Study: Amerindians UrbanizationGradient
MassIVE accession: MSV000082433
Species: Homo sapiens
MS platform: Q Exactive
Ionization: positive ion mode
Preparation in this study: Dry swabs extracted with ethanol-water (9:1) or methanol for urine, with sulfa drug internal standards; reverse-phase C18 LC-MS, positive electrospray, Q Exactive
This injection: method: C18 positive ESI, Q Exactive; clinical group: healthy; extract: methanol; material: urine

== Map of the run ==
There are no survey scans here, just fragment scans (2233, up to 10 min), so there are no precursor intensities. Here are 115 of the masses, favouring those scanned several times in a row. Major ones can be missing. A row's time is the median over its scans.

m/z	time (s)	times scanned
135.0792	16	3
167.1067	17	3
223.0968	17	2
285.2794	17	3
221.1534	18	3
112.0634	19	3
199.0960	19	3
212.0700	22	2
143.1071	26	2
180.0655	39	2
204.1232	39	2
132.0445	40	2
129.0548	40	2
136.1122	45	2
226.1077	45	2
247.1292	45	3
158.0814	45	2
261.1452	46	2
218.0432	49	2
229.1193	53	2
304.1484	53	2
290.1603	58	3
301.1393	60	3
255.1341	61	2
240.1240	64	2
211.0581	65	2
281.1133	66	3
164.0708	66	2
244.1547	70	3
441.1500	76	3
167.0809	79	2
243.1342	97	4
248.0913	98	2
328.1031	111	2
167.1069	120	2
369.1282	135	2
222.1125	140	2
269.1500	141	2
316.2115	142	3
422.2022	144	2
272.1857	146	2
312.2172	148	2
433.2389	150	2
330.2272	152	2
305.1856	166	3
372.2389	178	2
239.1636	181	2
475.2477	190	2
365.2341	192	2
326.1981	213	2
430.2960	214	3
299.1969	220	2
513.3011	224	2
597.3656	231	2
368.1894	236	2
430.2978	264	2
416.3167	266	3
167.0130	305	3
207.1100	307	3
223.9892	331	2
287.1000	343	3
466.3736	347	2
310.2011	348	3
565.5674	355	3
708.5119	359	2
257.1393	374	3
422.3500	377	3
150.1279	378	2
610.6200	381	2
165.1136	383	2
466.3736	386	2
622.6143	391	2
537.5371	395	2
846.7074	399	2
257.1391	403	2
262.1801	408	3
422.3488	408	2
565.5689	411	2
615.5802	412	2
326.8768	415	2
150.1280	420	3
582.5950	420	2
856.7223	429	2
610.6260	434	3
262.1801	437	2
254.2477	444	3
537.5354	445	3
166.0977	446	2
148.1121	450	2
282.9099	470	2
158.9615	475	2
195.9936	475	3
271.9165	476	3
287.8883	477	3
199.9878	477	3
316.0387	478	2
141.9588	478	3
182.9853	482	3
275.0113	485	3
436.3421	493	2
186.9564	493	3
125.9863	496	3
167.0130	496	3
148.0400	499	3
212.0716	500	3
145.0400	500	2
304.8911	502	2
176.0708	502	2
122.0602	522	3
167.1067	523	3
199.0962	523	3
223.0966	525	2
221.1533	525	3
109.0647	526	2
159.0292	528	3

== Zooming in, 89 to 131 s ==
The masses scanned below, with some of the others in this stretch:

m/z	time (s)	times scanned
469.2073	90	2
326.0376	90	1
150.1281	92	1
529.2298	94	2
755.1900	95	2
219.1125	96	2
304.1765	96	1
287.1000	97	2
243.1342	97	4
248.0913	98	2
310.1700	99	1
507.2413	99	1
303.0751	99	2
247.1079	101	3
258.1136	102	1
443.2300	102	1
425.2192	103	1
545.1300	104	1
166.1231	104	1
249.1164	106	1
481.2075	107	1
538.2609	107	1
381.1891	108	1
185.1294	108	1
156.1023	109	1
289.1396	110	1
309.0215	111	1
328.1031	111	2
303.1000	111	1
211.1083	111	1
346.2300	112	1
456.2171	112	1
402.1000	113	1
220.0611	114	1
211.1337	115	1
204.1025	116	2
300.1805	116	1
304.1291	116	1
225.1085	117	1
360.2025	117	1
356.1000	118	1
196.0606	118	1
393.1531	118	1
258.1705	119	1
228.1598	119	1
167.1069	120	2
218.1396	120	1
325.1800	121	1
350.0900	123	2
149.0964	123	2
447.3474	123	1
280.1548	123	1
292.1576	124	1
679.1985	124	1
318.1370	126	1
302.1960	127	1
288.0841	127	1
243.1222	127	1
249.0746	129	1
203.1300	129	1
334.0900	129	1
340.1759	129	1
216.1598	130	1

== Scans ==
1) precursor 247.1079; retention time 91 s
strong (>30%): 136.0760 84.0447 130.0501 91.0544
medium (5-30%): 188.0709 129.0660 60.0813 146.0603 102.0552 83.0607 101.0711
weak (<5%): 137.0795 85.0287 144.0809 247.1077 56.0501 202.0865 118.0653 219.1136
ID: [M+H-H2O]+ of C13H16N2O4, probably Phenylacetylglutamine, NC(=O)CCC(NC(=O)Cc1ccccc1)C(=O)O. Likely class: Carboxylic acids and derivatives.
Peak assignments: 247.1077: C13H15N2O3+ precursor | 188.0709: C11H10NO2+ (C2H5NO lost) | 146.0603: C9H8NO+ | 136.0760: C8H10NO+ (*NC(=O)Cc1ccccc1) | 130.0501: C5H8NO3+ (*C(CCC(N)=O)C(=O)O) | 129.0660: C5H9N2O2+ | 102.0552: C4H8NO2+ | 101.0711: C4H9N2O+ | 91.0544: C7H7+ benzyl/tropylium | 84.0447: C4H6NO+ | 83.0607: C4H7N2+ | 60.0813: C3H10N+
Possible structures (probability): Phenylacetylglutamine, NC(=O)CCC(NC(=O)Cc1ccccc1)C(=O)O as [M+H-H2O]+ (0.89) | Antineoplaston A10, O=C1CCC(NC(=O)Cc2ccccc2)C(=O)N1 as [M+H]+ (0.07) | none of these (0.04)

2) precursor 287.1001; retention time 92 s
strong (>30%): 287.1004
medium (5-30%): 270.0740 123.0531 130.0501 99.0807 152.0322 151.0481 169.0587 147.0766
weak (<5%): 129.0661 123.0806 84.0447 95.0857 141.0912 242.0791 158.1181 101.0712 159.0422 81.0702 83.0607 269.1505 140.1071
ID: [M+Na]+ of C13H16N2O4; best candidate, uncertain: Phenylacetylglutamine, NC(=O)CCC(NC(=O)Cc1ccccc1)C(=O)O. Likely class: Carboxylic acids and derivatives.
Peak assignments: 287.1004: C13H16N2NaO4+ precursor | 270.0740: C13H13NNaO4+ (NH3 lost) | 242.0791: C12H13NNaO3+ (CH3NO lost) | 169.0587: C5H10N2NaO3+ | 159.0422: C8H8NaO2+ | 152.0322: C5H7NNaO3+ | 151.0481: C5H8N2NaO2+ | 147.0766: C5H11N2O3+ | 141.0912: C8H13O2+ | 140.1071: C8H14NO+ | 130.0501: C5H8NO3+ | 129.0661: C5H9N2O2+ | 123.0806: C8H11O+ | 123.0531: C4H8N2NaO+ | 101.0712: C4H9N2O+ | 99.0807: C6H11O+ | 95.0857: C7H11+ | 84.0447: C4H6NO+ | 83.0607: C4H7N2+ | 81.0702: C6H9+
Possible structures for C13H16N2O4 [M+Na]+ (probability): Phenylacetylglutamine, NC(=O)CCC(NC(=O)Cc1ccccc1)C(=O)O (0.65) | none of these (0.35)

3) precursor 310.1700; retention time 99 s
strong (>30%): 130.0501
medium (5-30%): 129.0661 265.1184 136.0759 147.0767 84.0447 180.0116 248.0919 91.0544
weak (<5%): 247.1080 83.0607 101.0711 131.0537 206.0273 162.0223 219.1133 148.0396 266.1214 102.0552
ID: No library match. No confident formula. Low-mass fragments fit 136.0759 C8H10NO+, 91.0544 C7H7+, 84.0447 C4H6NO+.

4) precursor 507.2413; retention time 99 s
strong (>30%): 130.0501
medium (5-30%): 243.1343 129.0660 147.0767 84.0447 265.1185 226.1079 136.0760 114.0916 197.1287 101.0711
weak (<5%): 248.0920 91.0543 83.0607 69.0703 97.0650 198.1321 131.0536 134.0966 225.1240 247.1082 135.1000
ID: Ion formula probably C22H36N4NaO8+. This ion alone may not settle the call.
Peak assignments: 265.1185: C13H17N2O4+ | 248.0920: C13H14NO4+ | 243.1343: C11H19N2O4+ | 226.1079: C11H16NO4+ | 197.1287: C10H17N2O2+ | 147.0767: C5H11N2O3+ | 136.0760: C8H10NO+ | 130.0501: C5H8NO3+ | 129.0660: C5H9N2O2+ | 114.0916: C6H12NO+ | 101.0711: C4H9N2O+ | 91.0543: C7H7+ | 84.0447: C4H6NO+ | 83.0607: C4H7N2+

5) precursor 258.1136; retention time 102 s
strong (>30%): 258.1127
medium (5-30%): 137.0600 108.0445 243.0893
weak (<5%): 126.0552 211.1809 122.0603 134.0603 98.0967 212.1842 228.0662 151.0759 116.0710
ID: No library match. Tentative formulas, best first: C15H16NO3+ 0.65; C10H21NNaO3S+ 0.11. If right, neutral C15H15NO3, [M+H]+. Assuming C15H16NO3+: assigned product ions: 228.0662 C13H10NO3+, 137.0600 C8H9O2+, 134.0603 C8H8NO+, 126.0552 C6H8NO2+, 122.0603 C7H8NO+, 108.0445 C6H6NO+.

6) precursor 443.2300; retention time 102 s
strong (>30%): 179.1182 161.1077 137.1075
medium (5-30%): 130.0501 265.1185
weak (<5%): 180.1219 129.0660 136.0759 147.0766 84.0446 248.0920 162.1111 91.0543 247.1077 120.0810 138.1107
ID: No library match. Tentative formulas, best first: C23H31N4O5+ 0.60. If right, neutral C23H30N4O5, [M+H]+. Assuming C23H31N4O5+: peaks explained: 265.1185 C13H17N2O4+, 179.1182 C10H15N2O+, 161.1077 C10H13N2+, 137.1075 C8H13N2+, 130.0501 C5H8NO3+.

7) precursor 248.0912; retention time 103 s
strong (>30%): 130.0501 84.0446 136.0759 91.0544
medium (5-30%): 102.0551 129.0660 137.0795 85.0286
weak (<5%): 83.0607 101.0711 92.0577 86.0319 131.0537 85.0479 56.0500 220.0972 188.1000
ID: Tentatively N-Phenylacetylglutamic acid, O=C(O)CCC(NC(=O)Cc1ccccc1)C(=O)O or a related isomer (C13H15NO5, [M+H-H2O]+). Likely class: Carboxylic acids and derivatives.
Peak assignments: 136.0759: C8H10NO+ | 130.0501: C5H8NO3+ | 102.0551: C4H8NO2+ | 91.0544: C7H7+ | 85.0286: C4H5O2+ | 84.0446: C4H6NO+
Possible structures for C13H15NO5 [M+H-H2O]+ (probability): N-Phenylacetylglutamic acid, O=C(O)CCC(NC(=O)Cc1ccccc1)C(=O)O (0.45) | none of these (0.55)

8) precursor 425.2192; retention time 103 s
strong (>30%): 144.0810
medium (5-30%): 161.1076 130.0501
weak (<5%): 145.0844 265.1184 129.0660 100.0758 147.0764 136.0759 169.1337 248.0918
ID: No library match. Tentative formulas, best first: C23H29N4O4+ 0.62. If right, neutral C23H28N4O4, [M+H]+. Assuming C23H29N4O4+: fragments: 161.1076 C10H13N2+, 144.0810 C10H10N+, 130.0501 C5H8NO3+.

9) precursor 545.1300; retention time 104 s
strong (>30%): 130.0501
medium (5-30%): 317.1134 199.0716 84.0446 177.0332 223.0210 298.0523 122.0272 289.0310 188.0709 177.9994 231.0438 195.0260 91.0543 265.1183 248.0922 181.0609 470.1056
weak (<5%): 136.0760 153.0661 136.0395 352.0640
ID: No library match. No confident formula. Low-mass fragments fit 130.0501 C5H8NO3+, 91.0543 C7H7+, 84.0446 C4H6NO+.

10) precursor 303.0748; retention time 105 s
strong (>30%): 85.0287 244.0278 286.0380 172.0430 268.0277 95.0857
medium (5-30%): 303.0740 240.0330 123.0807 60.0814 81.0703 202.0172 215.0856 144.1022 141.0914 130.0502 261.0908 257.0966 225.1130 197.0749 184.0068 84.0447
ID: This mass peaks at the same time as that of scan 2, and the two masses fit one molecule, C13H16N2O4, as [M+Na]+ there and [M+K]+ here. The ion is then C13H16KN2O4+.

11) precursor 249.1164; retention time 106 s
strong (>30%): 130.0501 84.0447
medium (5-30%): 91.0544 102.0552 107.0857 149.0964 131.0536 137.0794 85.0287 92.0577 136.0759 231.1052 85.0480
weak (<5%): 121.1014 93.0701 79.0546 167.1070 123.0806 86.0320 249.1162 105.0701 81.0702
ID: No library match. No confident formula. Low-mass fragments fit 107.0857 C8H11+, 91.0544 C7H7+, 85.0287 C4H5O2+.

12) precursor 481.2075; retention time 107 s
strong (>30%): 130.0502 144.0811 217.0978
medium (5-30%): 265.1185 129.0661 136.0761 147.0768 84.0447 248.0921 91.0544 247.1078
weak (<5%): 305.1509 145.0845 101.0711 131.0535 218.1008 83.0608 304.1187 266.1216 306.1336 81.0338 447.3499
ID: Ion formula probably C20H29N6O8+. This ion alone may not settle the call.
Peak assignments: 265.1185: C13H17N2O4+ | 248.0921: C13H14NO4+ | 247.1078: C13H15N2O3+ | 217.0978: C12H13N2O2+ | 147.0768: C5H11N2O3+ | 144.0811: C10H10N+ | 136.0761: C8H10NO+ | 130.0502: C5H8NO3+ | 129.0661: C5H9N2O2+ | 91.0544: C7H7+ | 84.0447: C4H6NO+

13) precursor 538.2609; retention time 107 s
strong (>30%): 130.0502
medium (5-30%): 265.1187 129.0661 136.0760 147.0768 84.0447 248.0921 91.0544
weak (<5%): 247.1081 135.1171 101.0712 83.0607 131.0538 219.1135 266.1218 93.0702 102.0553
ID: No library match. No confident formula. Low-mass fragments fit 147.0768 C5H11N2O3+, 136.0760 C8H10NO+, 130.0502 C5H8NO3+, 129.0661 C5H9N2O2+, 91.0544 C7H7+, 84.0447 C4H6NO+.

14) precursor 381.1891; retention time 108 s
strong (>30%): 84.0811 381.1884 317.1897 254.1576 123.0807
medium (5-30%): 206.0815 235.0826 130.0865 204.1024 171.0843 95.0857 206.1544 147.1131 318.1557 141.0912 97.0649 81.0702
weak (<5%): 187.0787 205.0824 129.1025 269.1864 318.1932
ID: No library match. Tentative formulas, best first: C16H33N2O4S2+ 0.13. Low-mass fragments fit 147.1131 C6H15N2O2+, 130.0865 C6H12NO2+, 123.0807 C8H11O+, 95.0857 C7H11+, 84.0811 C5H10N+, 81.0702 C6H9+.

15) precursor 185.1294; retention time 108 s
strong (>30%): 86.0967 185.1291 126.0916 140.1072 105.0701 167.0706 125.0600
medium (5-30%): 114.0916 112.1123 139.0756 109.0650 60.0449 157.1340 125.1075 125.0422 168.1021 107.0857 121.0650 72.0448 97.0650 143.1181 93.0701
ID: Ion C9H17N2O2+, likely [M+H]+ of C9H16N2O2; structure open.
Peak assignments: 185.1291: C9H17N2O2+ precursor | 168.1021: C9H14NO2+ (NH3 lost) | 157.1340: C8H17N2O+ (CO lost) | 143.1181: C7H15N2O+ (C2H2O lost) | 140.1072: C8H14NO+ (CH3NO lost) | 139.0756: C8H11O2+ (CH6N2 lost) | 126.0916: C7H12NO+ (C2H5NO lost) | 125.1075: C7H13N2+ (C2H4O2 lost) | 125.0600: C7H9O2+ (C2H8N2 lost) | 121.0650: C8H9O+ | 114.0916: C6H12NO+ (C3H5NO lost) | 112.1123: C7H14N+ (C2H3NO2 lost) | 109.0650: C7H9O+ (C2H8N2O lost) | 107.0857: C8H11+ (CH6N2O2 lost) | 105.0701: C8H9+ | 97.0650: C6H9O+ (C3H8N2O lost) | 93.0701: C7H9+ (C2H8N2O2 lost) | 86.0967: C5H12N+ (C4H5NO2 lost) | 72.0448: C3H6NO+ | 60.0449: C2H6NO+

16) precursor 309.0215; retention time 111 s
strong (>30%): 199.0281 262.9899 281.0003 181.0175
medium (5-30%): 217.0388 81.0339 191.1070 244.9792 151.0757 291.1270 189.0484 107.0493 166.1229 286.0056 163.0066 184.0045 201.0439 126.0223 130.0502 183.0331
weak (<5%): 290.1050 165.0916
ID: Likely calcium adduct ion: CaC11H13N2O4S+.

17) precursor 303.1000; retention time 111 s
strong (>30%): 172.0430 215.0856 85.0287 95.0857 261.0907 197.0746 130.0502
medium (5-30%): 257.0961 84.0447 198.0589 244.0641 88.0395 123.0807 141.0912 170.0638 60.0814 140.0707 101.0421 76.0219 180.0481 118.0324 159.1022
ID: Ion C12H19N2O5S+, likely [M+H]+ of C12H18N2O5S; structure open. Likely class: Carboxylic acids and derivatives.
Peak assignments: 261.0907: C10H17N2O4S+ (C2H2O lost) | 257.0961: C11H17N2O3S+ (CH2O2 lost) | 244.0641: C10H14NO4S+ (C2H5NO lost) | 215.0856: C9H15N2O2S+ (C3H4O3 lost) | 198.0589: C9H12NO2S+ | 197.0746: C9H13N2OS+ | 180.0481: C9H10NOS+ | 172.0430: C7H10NO2S+ | 170.0638: C8H12NOS+ | 159.1022: C8H15O3+ | 141.0912: C8H13O2+ | 140.0707: C7H10NO2+ | 130.0502: C5H8NO3+ | 123.0807: C8H11O+ | 118.0324: C4H8NOS+ | 101.0421: C5H9S+ | 95.0857: C7H11+ | 88.0395: C3H6NO2+ | 85.0287: C4H5O2+ | 84.0447: C4H6NO+ | 76.0219: C2H6NS+ | 60.0814: C3H10N+

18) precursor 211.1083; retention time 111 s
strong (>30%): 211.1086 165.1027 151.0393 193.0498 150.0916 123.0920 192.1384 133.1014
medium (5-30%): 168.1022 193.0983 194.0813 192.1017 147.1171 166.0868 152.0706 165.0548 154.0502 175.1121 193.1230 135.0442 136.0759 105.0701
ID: Ion C10H15N2O3+, likely [M+H]+ of C10H14N2O3; structure open.
Peak assignments: 211.1086: C10H15N2O3+ precursor | 194.0813: C10H12NO3+ (NH3 lost) | 193.0983: C10H13N2O2+ (H2O lost) | 168.1022: C9H14NO2+ (HNCO lost) | 166.0868: C9H12NO2+ (CH3NO lost) | 165.1027: C9H13N2O+ (CH2O2 lost) | 165.0548: C9H9O3+ (CH6N2 lost) | 154.0502: C7H8NO3+ (C3H7N lost) | 152.0706: C8H10NO2+ (C2H5NO lost) | 151.0393: C8H7O3+ (C2H8N2 lost) | 150.0916: C9H12NO+ (CH3NO2 lost) | 136.0759: C8H10NO+ (C2H5NO2 lost) | 135.0442: C8H7O2+ (C2H8N2O lost) | 123.0920: C7H11N2+ (C3H4O3 lost) | 105.0701: C8H9+

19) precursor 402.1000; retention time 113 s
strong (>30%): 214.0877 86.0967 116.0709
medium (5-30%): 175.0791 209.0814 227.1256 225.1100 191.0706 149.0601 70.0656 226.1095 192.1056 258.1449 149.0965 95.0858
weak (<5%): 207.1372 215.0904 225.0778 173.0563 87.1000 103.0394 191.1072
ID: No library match. No confident formula. Low-mass fragments fit 149.0965 C10H13O+, 116.0709 C5H10NO2+, 95.0858 C7H11+, 86.0967 C5H12N+, 70.0656 C4H8N+.

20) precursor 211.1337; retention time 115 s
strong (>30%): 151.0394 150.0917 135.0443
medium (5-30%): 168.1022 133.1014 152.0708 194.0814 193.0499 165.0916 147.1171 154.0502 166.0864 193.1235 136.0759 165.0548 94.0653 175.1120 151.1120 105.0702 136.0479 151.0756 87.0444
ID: The ion is C12H19O3+. A better scan would help confirm this. Some main peaks are unassigned, so the spectrum may be mixed.

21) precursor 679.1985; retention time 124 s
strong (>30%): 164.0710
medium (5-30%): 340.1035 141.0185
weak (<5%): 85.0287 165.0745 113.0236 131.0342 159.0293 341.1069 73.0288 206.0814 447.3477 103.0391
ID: Ion C30H35N2O16+, likely [2M+H]+ of C15H17NO8; structure open. This ion alone may not settle the call.
Peak assignments: 340.1035: C15H18NO8+ | 164.0710: C9H10NO2+ | 141.0185: C6H5O4+ | 85.0287: C4H5O2+

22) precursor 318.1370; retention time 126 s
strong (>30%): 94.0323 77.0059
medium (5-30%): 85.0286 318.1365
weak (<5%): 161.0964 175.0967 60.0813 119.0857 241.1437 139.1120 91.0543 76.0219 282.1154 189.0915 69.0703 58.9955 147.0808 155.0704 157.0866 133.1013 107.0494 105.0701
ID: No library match. Tentative formulas, best first: C14H24NO5S+ 0.90. If right, neutral C14H23NO5S, [M+H]+. Assuming C14H24NO5S+: fragments: 161.0964 C11H13O+, 94.0323 C2H8NOS+, 85.0286 C4H5O2+, 77.0059 C2H5OS+.

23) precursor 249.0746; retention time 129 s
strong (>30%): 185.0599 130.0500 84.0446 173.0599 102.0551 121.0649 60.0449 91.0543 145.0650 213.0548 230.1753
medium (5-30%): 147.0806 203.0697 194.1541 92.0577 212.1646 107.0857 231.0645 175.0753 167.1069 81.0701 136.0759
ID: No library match. No confident formula. Losses from the precursor: H2O to 231.0645, CH2O2 to 203.0697, C2H2O3 to 175.0753. Low-mass fragments fit 130.0500 C5H8NO3+, 107.0857 C8H11+, 102.0551 C4H8NO2+, 91.0543 C7H7+, 84.0446 C4H6NO+, 81.0701 C6H9+, 60.0449 C2H6NO+.

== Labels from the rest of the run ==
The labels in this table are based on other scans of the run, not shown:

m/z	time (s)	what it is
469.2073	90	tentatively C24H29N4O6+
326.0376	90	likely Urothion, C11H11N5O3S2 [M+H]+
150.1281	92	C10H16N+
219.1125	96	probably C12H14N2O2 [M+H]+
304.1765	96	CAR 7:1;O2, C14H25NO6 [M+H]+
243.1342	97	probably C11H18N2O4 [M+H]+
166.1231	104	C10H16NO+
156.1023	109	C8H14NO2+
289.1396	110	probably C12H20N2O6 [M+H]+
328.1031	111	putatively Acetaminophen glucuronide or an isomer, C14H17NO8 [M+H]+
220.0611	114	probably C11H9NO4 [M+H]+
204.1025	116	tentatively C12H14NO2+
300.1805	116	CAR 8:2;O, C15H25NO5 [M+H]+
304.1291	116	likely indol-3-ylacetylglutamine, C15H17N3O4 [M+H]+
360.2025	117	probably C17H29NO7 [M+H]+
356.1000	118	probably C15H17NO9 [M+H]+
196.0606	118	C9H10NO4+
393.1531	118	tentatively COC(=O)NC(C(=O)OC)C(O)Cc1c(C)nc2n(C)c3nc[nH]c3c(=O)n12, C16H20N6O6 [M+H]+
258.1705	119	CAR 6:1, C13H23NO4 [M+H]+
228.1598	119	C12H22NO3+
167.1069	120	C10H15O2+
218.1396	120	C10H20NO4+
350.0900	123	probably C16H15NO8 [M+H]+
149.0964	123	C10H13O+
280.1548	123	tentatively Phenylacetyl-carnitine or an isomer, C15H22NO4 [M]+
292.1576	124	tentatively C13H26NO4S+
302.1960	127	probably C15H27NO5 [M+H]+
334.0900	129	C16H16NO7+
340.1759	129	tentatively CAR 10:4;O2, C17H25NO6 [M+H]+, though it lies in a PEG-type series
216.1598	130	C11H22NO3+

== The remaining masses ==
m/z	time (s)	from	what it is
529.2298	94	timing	probably [2M+H]+ of the molecule that gives 287.1000 (tentatively Phenylacetylglutamine)
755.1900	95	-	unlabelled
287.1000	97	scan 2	tentatively Phenylacetylglutamine, C13H16N2O4 [M+Na]+
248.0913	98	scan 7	tentatively N-Phenylacetylglutamic acid or an isomer, C13H15NO5 [M+H-H2O]+
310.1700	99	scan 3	unlabelled
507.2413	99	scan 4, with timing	probably [2M+Na]+ of the molecule that gives 243.1342 (C11H18N2O4)
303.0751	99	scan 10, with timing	probably [M+K]+ of the molecule that gives 287.1000 (tentatively Phenylacetylglutamine)
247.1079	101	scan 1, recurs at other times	likely Phenylacetylglutamine, C13H16N2O4 [M+H-H2O]+ (perhaps background, or a peak's tail)
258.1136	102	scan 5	unlabelled
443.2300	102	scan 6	unlabelled
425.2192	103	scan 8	unlabelled
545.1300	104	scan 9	unlabelled
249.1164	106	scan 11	unlabelled
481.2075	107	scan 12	tentatively C20H29N6O8+
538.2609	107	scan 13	unlabelled
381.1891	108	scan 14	unlabelled
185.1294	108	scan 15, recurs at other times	probably C9H16N2O2 [M+H]+ (perhaps background, or a peak's tail)
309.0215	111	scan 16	probably a calcium adduct ion
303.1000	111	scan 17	probably C12H18N2O5S [M+H]+
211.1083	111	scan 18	probably C10H14N2O3 [M+H]+
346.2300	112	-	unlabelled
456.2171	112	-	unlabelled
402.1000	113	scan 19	unlabelled
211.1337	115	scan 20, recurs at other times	probably C12H19O3+ (the spectrum may be mixed) (perhaps background, or a peak's tail)
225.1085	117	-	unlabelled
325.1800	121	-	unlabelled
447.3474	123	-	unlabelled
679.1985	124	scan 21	probably C15H17NO8 [2M+H]+
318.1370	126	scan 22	unlabelled
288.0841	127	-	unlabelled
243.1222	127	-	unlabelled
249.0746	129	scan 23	unlabelled
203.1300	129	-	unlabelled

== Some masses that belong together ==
- At 97 s, 3 masses probably come from one molecule, tentatively Phenylacetylglutamine (C13H16N2O4): 287.1000 [M+Na]+, 303.0751 [M+K]+ and 529.2298 [2M+H]+.
- At 97 s, 2 masses probably come from one molecule, C11H18N2O4: 243.1342 [M+H]+ and 507.2413 [2M+Na]+.